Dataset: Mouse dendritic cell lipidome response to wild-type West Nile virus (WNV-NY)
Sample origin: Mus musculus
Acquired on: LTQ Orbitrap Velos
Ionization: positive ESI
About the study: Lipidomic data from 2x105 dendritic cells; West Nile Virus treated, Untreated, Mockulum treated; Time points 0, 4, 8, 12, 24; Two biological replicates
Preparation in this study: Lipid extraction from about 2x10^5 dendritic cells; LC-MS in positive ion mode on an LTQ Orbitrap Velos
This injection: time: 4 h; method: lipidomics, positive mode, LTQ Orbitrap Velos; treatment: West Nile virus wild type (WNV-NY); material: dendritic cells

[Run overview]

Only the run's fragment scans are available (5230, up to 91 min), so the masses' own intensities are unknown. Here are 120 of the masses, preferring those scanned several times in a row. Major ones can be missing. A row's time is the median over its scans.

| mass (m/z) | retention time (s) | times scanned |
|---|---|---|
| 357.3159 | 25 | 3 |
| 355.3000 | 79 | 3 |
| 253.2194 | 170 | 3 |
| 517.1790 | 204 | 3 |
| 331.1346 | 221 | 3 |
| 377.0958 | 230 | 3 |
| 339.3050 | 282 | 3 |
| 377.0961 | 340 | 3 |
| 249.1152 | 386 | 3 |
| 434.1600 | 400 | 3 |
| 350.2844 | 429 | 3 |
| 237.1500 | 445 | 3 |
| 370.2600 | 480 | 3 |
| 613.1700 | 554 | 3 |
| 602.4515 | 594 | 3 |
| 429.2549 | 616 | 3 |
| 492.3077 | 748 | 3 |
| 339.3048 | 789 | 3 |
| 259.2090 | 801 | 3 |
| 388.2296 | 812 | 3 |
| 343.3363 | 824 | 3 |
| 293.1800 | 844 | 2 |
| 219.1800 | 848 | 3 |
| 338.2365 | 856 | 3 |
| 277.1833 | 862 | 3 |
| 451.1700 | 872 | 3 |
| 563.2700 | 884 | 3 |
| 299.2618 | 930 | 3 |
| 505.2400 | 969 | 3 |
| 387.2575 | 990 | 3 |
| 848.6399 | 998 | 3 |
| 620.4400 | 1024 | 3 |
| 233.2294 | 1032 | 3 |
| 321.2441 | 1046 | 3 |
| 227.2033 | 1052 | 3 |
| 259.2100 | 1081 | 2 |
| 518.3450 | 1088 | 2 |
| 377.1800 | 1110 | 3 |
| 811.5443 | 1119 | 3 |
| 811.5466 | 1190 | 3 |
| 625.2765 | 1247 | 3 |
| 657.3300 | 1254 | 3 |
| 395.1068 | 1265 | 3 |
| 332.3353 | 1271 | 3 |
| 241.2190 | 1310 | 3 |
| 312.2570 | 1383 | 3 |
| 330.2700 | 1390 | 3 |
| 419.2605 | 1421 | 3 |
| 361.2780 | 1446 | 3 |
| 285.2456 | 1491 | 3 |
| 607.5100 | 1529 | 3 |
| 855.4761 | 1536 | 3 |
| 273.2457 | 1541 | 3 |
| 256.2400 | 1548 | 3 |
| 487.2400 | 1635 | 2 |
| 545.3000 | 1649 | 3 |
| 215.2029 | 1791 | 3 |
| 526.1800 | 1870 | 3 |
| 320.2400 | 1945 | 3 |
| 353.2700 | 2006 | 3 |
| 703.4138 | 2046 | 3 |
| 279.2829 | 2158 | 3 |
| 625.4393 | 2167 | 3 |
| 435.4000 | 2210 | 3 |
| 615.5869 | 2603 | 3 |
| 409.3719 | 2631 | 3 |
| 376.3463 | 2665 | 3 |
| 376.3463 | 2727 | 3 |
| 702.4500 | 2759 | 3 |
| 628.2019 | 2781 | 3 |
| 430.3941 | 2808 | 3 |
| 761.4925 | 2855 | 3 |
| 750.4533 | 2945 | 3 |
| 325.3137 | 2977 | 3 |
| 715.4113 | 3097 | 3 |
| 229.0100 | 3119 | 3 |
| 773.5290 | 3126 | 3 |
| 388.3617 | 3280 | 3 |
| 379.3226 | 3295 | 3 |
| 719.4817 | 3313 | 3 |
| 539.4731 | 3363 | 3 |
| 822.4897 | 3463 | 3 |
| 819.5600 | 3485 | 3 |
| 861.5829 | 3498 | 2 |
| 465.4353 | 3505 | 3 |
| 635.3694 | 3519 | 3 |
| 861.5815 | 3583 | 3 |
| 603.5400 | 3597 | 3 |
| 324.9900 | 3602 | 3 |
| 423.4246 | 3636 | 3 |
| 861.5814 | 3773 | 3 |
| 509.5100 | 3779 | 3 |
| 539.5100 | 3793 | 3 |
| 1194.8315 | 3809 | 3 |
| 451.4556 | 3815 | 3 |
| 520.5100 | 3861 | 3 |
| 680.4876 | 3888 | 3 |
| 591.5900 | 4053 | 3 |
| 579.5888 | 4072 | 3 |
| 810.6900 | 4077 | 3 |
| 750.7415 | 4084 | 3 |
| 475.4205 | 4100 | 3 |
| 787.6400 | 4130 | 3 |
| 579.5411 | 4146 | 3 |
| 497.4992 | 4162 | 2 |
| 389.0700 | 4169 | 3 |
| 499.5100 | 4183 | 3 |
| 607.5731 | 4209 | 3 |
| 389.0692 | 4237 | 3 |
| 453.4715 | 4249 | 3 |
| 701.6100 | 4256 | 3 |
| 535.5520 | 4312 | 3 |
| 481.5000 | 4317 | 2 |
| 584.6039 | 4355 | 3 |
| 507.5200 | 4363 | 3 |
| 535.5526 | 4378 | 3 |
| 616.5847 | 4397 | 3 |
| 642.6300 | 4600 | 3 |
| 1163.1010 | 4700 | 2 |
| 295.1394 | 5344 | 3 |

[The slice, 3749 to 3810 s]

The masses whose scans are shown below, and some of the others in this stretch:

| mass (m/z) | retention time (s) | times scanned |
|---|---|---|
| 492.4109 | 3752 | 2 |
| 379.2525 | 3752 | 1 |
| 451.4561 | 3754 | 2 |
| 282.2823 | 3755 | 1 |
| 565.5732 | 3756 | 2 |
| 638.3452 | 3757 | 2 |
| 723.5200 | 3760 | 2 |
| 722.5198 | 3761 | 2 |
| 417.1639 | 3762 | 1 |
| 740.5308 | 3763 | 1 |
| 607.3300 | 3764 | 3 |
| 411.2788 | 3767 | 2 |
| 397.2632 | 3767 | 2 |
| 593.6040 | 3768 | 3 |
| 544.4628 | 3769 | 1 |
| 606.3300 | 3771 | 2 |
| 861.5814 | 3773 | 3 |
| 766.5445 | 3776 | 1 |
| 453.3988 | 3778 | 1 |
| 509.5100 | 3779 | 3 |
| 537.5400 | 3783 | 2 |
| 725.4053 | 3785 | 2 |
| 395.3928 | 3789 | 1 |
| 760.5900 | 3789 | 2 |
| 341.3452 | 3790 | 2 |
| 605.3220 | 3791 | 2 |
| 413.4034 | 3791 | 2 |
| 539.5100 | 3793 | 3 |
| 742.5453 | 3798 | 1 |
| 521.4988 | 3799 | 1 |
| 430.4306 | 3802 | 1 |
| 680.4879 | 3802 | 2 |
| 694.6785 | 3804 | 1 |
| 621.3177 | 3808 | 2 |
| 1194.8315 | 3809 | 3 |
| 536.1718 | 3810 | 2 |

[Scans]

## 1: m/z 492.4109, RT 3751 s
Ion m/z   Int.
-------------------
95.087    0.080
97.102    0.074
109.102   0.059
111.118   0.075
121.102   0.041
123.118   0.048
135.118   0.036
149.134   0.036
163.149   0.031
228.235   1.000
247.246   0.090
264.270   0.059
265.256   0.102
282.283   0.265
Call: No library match. Ranked ion formulas (unconfirmed): C30H54NO4+ 0.54. Top candidate: [M+H]+ of C30H53NO4. If C30H54NO4+: fragments: 282.283 C18H36NO+, 265.256 C18H33O+, 264.270 C18H34N+, 247.246 C18H31+, 228.235 C14H30NO+, 123.118 C9H15+, 121.102 C9H13+, 111.118 C8H15+, 109.102 C8H13+, 97.102 C7H13+, 95.087 C7H11+.

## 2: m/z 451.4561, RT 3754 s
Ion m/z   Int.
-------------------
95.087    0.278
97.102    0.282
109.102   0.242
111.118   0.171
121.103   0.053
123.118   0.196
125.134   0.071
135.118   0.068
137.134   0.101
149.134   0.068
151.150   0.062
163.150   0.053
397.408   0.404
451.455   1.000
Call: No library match. Ranked ion formulas (unconfirmed): C30H59O2+ 0.84. If C30H59O2+: fragment formulas: 397.408 C26H53O2+, 163.150 C12H19+, 151.150 C11H19+, 149.134 C11H17+, 137.134 C10H17+, 135.118 C10H15+, 125.134 C9H17+, 123.118 C9H15+, 121.103 C9H13+, 111.118 C8H15+, 109.102 C8H13+, 97.102 C7H13+, 95.087 C7H11+.

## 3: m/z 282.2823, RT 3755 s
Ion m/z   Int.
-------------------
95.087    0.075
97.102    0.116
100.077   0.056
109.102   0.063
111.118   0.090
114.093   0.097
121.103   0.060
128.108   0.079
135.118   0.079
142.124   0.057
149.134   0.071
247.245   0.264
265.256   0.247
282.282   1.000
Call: The ion is C18H36NO+. Likely class: Fatty Acyls. May be an in-source fragment.
Assigned peaks: 95.087 C7H11+; 97.102 C7H13+; 100.077 C5H10NO+; 109.102 C8H13+; 111.118 C8H15+; 114.093 C6H12NO+; 121.103 C9H13+; 128.108 C7H14NO+; 135.118 C10H15+; 142.124 C8H16NO+; 149.134 C11H17+; 247.245 C18H31+; 265.256 C18H33O+; 282.282 C18H36NO+ precursor

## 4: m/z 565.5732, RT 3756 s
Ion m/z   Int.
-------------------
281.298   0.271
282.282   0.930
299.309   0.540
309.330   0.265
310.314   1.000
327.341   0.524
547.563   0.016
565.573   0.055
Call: [M+H]+ of C36H72N2O2; probably N-[2-(hexadecanoylamino)ethyl]octadecanamide, CCCCCCCCCCCCCCCCCC(=O)NCCNC(=O)CCCCCCCCCCCCCCC or a near isomer. Likely class: Fatty Acyls.
Assigned peaks: 281.298 C18H37N2+; 282.282 C18H36NO+; 299.309 C18H39N2O+; 309.330 C20H41N2+; 310.314 C20H40NO+; 327.341 C20H43N2O+; 565.573 C36H73N2O2+ precursor

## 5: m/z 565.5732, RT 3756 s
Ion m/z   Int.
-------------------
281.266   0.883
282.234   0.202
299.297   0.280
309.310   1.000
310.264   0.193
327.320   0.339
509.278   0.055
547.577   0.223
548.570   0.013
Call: The ion is C36H73N2O2+. A better scan would help confirm this. Some main peaks are unassigned, so the spectrum may be mixed.

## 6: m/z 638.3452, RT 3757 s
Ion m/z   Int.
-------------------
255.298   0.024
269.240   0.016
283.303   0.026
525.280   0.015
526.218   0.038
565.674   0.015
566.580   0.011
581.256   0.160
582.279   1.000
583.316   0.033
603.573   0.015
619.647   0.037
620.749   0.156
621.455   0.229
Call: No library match. Ranked ion formulas (unconfirmed): C29H52NO14+ 0.11. Losses from the precursor: C4H8 to 582.279.

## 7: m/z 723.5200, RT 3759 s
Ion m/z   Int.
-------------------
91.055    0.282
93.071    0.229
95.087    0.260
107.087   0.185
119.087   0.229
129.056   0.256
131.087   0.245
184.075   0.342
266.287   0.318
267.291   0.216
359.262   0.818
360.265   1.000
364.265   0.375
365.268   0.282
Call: The ion is C41H73NO7P+. Likely class: Glycerophospholipids. What was isolated is the M+1 isotope of that ion.

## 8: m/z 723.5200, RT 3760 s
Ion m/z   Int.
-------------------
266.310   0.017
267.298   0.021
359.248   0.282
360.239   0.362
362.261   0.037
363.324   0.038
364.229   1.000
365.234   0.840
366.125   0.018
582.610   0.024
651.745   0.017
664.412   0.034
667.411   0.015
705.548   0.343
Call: The ion is C41H73NO7P+. What was isolated is the M+1 isotope of that ion.

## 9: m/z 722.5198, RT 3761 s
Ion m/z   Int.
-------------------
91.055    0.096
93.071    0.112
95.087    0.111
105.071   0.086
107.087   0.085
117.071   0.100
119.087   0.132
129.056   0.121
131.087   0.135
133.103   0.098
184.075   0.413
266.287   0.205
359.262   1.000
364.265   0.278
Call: The ion is C41H73NO7P+. Likely class: Glycerophospholipids.
Assigned peaks: 91.055 C7H7+; 93.071 C7H9+; 95.087 C7H11+; 105.071 C8H9+; 107.087 C8H11+; 117.071 C9H9+; 119.087 C9H11+; 129.056 C6H9O3+; 131.087 C10H11+; 133.103 C10H13+; 184.075 C5H15NO4P+; 266.287 C18H36N+; 359.262 C23H35O3+

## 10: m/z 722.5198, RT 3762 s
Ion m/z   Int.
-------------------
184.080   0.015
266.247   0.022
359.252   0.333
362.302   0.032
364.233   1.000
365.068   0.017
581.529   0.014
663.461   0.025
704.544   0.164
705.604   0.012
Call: The ion is C41H73NO7P+. Likely class: Glycerophospholipids. A better scan would help confirm this.

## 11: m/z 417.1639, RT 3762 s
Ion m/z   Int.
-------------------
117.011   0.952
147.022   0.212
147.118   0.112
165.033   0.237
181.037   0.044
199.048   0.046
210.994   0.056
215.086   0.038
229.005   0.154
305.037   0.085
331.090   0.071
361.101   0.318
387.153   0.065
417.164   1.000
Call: Tentatively CC(C)(C)c1ccc(OP2OCC3(COP(O)OC3)CO2)c(C(C)(C)C)c1 or a related isomer (C19H30O6P2, [M+H]+).
Structure candidates for C19H30O6P2 [M+H]+, most likely first: 35% CC(C)(C)c1ccc(OP2OCC3(COP(O)OC3)CO2)c(C(C)(C)C)c1; 3% CC(C)(C)c1cccc(C(C)(C)C)c1OP1OCC2(COP(O)OC2)CO1 (in silico); 62% none of these
Assigned peaks: 147.022 C5H8O3P+; 147.118 C11H15+; 305.037 C11H15O6P2+; 331.090 C14H21O5P2+; 361.101 C15H23O6P2+; 387.153 C18H29O5P2+; 417.164 C19H31O6P2+ precursor

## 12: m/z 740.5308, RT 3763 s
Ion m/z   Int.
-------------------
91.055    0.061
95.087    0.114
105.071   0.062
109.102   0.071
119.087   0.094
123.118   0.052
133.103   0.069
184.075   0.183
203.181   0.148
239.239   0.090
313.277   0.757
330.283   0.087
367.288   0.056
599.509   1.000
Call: The ion is C41H75NO8P+. Likely class: Glycerophospholipids.
Assigned peaks: 91.055 C7H7+; 95.087 C7H11+; 105.071 C8H9+; 109.102 C8H13+; 119.087 C9H11+; 123.118 C9H15+; 133.103 C10H13+; 184.075 C5H15NO4P+; 203.181 C15H23+; 239.239 C16H31O+; 313.277 C19H37O3+; 330.283 C22H36NO+; 367.288 C22H39O4+; 599.509 C39H67O4+

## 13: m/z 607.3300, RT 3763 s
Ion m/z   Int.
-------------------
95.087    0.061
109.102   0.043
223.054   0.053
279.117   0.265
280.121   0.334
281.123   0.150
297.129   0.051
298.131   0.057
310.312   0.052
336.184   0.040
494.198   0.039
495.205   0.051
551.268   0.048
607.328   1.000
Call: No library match. No formula scored well. Losses from the precursor: C4H8 to 551.268.

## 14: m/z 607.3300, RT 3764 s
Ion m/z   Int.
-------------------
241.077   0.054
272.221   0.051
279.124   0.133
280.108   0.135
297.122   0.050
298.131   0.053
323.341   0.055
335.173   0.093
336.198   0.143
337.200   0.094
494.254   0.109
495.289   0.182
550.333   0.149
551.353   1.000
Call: Best ion formula, uncertain: C33H51O6P2+. What was isolated is the M+2 isotope of that ion.

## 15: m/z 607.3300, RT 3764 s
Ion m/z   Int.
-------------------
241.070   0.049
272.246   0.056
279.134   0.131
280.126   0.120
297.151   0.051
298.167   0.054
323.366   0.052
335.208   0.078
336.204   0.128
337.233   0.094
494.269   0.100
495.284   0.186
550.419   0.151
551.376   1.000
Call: Best ion formula, uncertain: C33H51O6P2+. What was isolated is the M+2 isotope of that ion.

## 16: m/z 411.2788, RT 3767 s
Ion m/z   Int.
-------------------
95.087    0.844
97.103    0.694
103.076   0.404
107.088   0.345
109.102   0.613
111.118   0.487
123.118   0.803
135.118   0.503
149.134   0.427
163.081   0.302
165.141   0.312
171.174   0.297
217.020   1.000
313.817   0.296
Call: Best ion formula, uncertain: C23H39O6+. A better scan would help confirm this.
Assigned peaks: 95.087 C7H11+; 97.103 C7H13+; 103.076 C5H11O2+; 107.088 C8H11+; 109.102 C8H13+; 111.118 C8H15+; 123.118 C9H15+; 135.118 C10H15+; 149.134 C11H17+; 171.174 C11H23O+

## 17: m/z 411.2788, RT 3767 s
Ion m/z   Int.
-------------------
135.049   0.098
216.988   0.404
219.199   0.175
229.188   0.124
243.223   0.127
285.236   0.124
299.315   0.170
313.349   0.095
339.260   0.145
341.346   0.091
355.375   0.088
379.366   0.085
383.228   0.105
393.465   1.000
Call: Best ion formula, uncertain: C23H39O6+. A better scan would help confirm this.

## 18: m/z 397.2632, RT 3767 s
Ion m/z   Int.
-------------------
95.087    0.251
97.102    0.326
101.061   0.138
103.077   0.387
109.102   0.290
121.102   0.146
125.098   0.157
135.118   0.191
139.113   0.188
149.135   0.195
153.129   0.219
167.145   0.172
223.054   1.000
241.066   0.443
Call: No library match. No formula scored well. Small ions: 97.102 C7H13+.

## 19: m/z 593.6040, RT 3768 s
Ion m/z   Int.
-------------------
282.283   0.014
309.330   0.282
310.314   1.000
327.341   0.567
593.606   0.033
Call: [M+H]+ of C38H76N2O2; probably CCCCCCCCCCCCCCCCCC(=O)NCCNC(=O)CCCCCCCCCCCCCCCCC or a near isomer. Likely class: Fatty Acyls.
Assigned peaks: 309.330 C20H41N2+; 310.314 C20H40NO+; 327.341 C20H43N2O+; 593.606 C38H77N2O2+ precursor

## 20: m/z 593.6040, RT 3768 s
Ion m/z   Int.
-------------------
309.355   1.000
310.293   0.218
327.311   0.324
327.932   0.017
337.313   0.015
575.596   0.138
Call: [M+H]+ of C38H76N2O2; probably CCCCCCCCCCCCCCCCCC(=O)NCCNC(=O)CCCCCCCCCCCCCCCCC or a near isomer. Likely class: Fatty Acyls. A better scan would help confirm this.
Assigned peaks: 309.355 C22H45+; 575.596 C38H75N2O+

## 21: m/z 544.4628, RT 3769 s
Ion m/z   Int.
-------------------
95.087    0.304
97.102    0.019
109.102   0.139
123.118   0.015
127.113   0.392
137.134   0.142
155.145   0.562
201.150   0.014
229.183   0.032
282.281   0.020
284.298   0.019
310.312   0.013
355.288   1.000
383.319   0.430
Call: Likely formula C31H58O6 ([M+NH4]+, ion C31H62NO6+). Likely class: Glycerolipids.
Assigned peaks: 95.087 C7H11+; 109.102 C8H13+; 127.113 C8H15O+; 137.134 C10H17+; 155.145 C10H19O+; 355.288 C21H39O4+; 383.319 C23H43O4+

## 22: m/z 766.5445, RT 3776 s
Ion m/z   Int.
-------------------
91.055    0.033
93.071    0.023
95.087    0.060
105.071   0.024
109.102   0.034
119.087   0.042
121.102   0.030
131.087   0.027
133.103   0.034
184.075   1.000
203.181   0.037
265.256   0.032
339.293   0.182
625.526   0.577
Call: The ion is C43H77NO8P+. Likely class: Glycerophospholipids.
Assigned peaks: 95.087 C7H11+; 119.087 C9H11+; 184.075 C5H15NO4P+; 339.293 C21H39O3+; 625.526 C41H69O4+

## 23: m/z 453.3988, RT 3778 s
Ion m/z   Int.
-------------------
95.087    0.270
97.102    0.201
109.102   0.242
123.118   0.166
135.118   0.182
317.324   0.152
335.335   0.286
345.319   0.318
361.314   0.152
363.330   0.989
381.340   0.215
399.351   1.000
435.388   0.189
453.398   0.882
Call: The ion is C28H53O4+.
Assigned peaks: 95.087 C7H11+; 97.102 C7H13+; 109.102 C8H13+; 123.118 C9H15+; 135.118 C10H15+; 317.324 C23H41+; 335.335 C23H43O+; 363.330 C24H43O2+; 381.340 C24H45O3+; 399.351 C24H47O4+; 435.388 C28H51O3+; 453.398 C28H53O4+ precursor

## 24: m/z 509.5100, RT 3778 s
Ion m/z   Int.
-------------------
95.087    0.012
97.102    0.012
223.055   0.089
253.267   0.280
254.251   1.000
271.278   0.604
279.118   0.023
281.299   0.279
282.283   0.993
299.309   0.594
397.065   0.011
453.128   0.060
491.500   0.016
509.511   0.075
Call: Likely formula C32H64N2O2 ([M+H]+, ion C32H65N2O2+). Likely class: Fatty Acyls.
Structure candidates for C32H64N2O2 [M+H]+, most likely first: 50% N-[2-(tetradecanoylamino)ethyl]hexadecanamide, CCCCCCCCCCCCCCCC(=O)NCCNC(=O)CCCCCCCCCCCCC; 50% none of these
Assigned peaks: 253.267 C16H33N2+; 254.251 C16H32NO+; 271.278 C16H35N2O+; 281.299 C18H37N2+; 282.283 C18H36NO+; 299.309 C18H39N2O+; 509.511 C32H65N2O2+ precursor

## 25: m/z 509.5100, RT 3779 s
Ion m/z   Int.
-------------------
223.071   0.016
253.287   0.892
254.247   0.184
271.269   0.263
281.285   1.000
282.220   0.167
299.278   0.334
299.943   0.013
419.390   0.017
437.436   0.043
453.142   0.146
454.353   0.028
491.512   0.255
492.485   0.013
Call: The ion is C32H65N2O2+. A better scan would help confirm this.

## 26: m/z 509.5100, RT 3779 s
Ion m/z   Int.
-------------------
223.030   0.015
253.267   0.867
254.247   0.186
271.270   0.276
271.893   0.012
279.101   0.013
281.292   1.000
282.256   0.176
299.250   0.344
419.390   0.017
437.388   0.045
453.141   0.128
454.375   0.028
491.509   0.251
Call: The ion is C32H65N2O2+. A better scan would help confirm this.

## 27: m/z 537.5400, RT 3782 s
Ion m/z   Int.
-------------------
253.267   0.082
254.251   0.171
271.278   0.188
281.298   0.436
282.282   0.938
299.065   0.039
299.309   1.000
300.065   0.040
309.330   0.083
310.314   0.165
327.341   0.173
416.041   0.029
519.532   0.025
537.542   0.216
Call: Likely formula C34H68N2O2 ([M+H]+, ion C34H69N2O2+). Likely class: Fatty Acyls.
Assigned peaks: 253.267 C16H33N2+; 254.251 C16H32NO+; 271.278 C16H35N2O+; 281.298 C18H37N2+; 282.282 C18H36NO+; 299.309 C18H39N2O+; 309.330 C20H41N2+; 310.314 C20H40NO+; 327.341 C20H43N2O+; 537.542 C34H69N2O2+ precursor

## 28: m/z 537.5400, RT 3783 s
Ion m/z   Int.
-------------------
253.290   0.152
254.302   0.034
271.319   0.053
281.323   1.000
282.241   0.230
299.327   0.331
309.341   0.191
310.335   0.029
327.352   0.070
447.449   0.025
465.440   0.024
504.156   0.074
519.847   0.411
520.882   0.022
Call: Tentatively N-[2-(hexadecanoylamino)ethyl]hexadecanamide, CCCCCCCCCCCCCCCC(=O)NCCNC(=O)CCCCCCCCCCCCCCC or a related isomer (C34H68N2O2, [M+H]+). Likely class: Fatty Acyls. A better scan would help confirm this.
Assigned peaks: 253.290 C18H37+; 281.323 C20H41+

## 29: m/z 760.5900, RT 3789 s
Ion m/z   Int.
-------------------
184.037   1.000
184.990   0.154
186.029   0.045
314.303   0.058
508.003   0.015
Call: The ion is C42H83NO8P+. Likely class: Glycerophospholipids.
Assigned peaks: 184.037 C4H11NO5P+

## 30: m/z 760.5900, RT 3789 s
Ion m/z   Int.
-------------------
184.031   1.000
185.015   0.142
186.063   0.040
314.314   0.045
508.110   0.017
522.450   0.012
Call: Best ion formula, uncertain: C42H83NO8P+. Likely class: Glycerophospholipids.

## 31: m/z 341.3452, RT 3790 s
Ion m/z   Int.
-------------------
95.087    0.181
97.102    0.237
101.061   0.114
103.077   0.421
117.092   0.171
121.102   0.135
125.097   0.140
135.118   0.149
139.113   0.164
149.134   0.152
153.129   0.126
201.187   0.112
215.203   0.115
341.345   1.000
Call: Likely formula C22H44O2 ([M+H]+, ion C22H45O2+). Likely class: Fatty Acyls.
Structure candidates for C22H44O2 [M+H]+, most likely first: 9% Methyl heneicosanoate, CCCCCCCCCCCCCCCCCCCCC(=O)OC; 91% none of these
Assigned peaks: 95.087 C7H11+; 97.102 C7H13+; 101.061 C5H9O2+; 103.077 C5H11O2+; 117.092 C6H13O2+; 121.102 C9H13+; 125.097 C8H13O+; 135.118 C10H15+; 139.113 C9H15O+; 149.134 C11H17+; 153.129 C10H17O+; 201.187 C12H25O2+; 215.203 C13H27O2+; 341.345 C22H45O2+ precursor

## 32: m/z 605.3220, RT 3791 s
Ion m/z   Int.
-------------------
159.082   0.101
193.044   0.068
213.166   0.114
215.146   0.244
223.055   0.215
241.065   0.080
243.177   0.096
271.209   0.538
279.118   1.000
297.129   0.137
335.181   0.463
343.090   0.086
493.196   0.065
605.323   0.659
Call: [M+H]+ of C33H50O6P2: Bis (2,4-di-tert-butylphenyl) pentaerythritol diphosphite, CC(C)(C)c1ccc(OP2OCC3(CO2)COP(Oc2ccc(C(C)(C)C)cc2C(C)(C)C)OC3)c(C(C)(C)C)c1, or an isomer much like it. Likely class: Benzene and substituted derivatives.
Structure candidates for C33H50O6P2 [M+H]+, most likely first: 41% Bis (2,4-di-tert-butylphenyl) pentaerythritol diphosphite, CC(C)(C)c1ccc(OP2OCC3(CO2)COP(Oc2ccc(C(C)(C)C)cc2C(C)(C)C)OC3)c(C(C)(C)C)c1; 59% none of these
Assigned peaks: 159.082 C11H11O+; 213.166 C16H21+; 215.146 C15H19O+; 243.177 C17H23O+; 271.209 C19H27O+; 343.090 C15H21O5P2+; 493.196 C25H35O6P2+; 605.323 C33H51O6P2+ precursor

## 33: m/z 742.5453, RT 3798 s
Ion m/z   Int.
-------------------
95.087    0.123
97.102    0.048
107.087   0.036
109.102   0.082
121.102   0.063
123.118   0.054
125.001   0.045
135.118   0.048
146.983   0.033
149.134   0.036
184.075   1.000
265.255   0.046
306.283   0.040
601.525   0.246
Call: The ion is C41H77NO8P+. Likely class: Glycerophospholipids.
Assigned peaks: 95.087 C7H11+; 97.102 C7H13+; 109.102 C8H13+; 121.102 C9H13+; 123.118 C9H15+; 125.001 C2H6O4P+; 135.118 C10H15+; 184.075 C5H15NO4P+; 265.255 C18H33O+; 601.525 C39H69O4+

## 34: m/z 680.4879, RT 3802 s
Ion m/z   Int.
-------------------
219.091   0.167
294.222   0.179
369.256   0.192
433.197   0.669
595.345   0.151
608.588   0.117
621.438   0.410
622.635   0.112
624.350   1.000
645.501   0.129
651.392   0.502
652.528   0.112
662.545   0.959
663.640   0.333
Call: Best ion formula, uncertain: C42H67NO4P+. This ion alone may not settle the call. Some main peaks are unassigned, so the spectrum may be mixed.

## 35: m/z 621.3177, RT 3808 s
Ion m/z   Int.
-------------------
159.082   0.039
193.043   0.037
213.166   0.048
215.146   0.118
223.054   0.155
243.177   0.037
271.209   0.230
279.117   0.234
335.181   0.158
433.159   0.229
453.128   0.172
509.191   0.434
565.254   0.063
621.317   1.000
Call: Likely formula C33H50O7P2 ([M+H]+, ion C33H51O7P2+). Likely class: Benzene and substituted derivatives.
Assigned peaks: 159.082 C11H11O+; 213.166 C16H21+; 215.146 C15H19O+; 243.177 C17H23O+; 271.209 C19H27O+; 433.159 C19H31O7P2+; 453.128 C21H27O7P2+; 509.191 C25H35O7P2+; 565.254 C29H43O7P2+; 621.317 C33H51O7P2+ precursor

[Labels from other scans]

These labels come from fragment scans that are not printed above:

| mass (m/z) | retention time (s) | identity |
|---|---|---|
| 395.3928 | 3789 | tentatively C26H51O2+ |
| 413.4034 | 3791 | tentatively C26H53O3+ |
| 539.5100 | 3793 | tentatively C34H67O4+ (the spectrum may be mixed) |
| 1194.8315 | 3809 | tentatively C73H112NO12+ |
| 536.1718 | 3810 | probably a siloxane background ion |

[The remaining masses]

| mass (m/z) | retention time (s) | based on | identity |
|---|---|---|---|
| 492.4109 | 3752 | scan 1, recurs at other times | unknown (perhaps background, or a peak's tail) |
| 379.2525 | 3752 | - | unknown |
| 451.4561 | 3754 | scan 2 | unknown |
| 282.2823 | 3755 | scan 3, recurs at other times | C18H36NO+ (perhaps background, or a peak's tail) |
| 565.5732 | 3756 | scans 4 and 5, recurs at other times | likely N-[2-(hexadecanoylamino)ethyl]octadecanamide or an isomer, C36H72N2O2 [M+H]+, usually a lab contaminant (perhaps background, or a peak's tail) |
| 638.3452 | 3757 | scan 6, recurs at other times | unknown (perhaps background, or a peak's tail) |
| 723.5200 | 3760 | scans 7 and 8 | perhaps an isotope peak of C41H73NO7P+ |
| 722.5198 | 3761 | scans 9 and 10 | C41H73NO7P+ |
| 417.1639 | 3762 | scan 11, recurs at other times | tentatively CC(C)(C)c1ccc(OP2OCC3(COP(O)OC3)CO2)c(C(C)(C)C)c1 or an isomer, C19H30O6P2 [M+H]+, usually a lab contaminant (perhaps background, or a peak's tail) |
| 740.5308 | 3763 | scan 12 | C41H75NO8P+ |
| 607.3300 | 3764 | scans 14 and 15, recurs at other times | perhaps an isotope peak of C33H51O6P2+ (perhaps background, or a peak's tail) |
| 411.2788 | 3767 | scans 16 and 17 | tentatively C23H39O6+ |
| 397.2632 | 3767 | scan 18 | unknown |
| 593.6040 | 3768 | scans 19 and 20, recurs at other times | likely CCCCCCCCCCCCCCCCCC(=O)NCCNC(=O)CCCCCCCCCCCCCCCCC or an isomer, C38H76N2O2 [M+H]+, usually a lab contaminant (perhaps background, or a peak's tail) |
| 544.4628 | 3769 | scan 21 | probably C31H58O6 [M+NH4]+ |
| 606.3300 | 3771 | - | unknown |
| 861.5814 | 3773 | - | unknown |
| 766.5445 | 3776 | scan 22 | C43H77NO8P+ |
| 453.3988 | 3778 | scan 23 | C28H53O4+ |
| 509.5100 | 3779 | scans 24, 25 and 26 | probably C32H64N2O2 [M+H]+ |
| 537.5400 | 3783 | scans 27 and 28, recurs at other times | tentatively N-[2-(hexadecanoylamino)ethyl]hexadecanamide or an isomer, C34H68N2O2 [M+H]+, usually a lab contaminant (perhaps background, or a peak's tail) |
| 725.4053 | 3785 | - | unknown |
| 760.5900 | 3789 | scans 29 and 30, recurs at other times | C42H83NO8P+ (perhaps background, or a peak's tail) |
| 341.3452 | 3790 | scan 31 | probably C22H44O2 [M+H]+ |
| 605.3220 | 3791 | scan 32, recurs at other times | Bis (2,4-di-tert-butylphenyl) pentaerythritol diphosphite or an isomer, C33H50O6P2 [M+H]+, usually a lab contaminant (perhaps background, or a peak's tail) |
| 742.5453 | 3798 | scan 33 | C41H77NO8P+ |
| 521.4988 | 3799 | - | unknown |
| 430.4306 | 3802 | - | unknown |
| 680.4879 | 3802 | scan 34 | tentatively C42H67NO4P+ (the spectrum may be mixed) |
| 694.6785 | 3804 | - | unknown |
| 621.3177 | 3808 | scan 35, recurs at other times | probably C33H50O7P2 [M+H]+ (perhaps background, or a peak's tail) |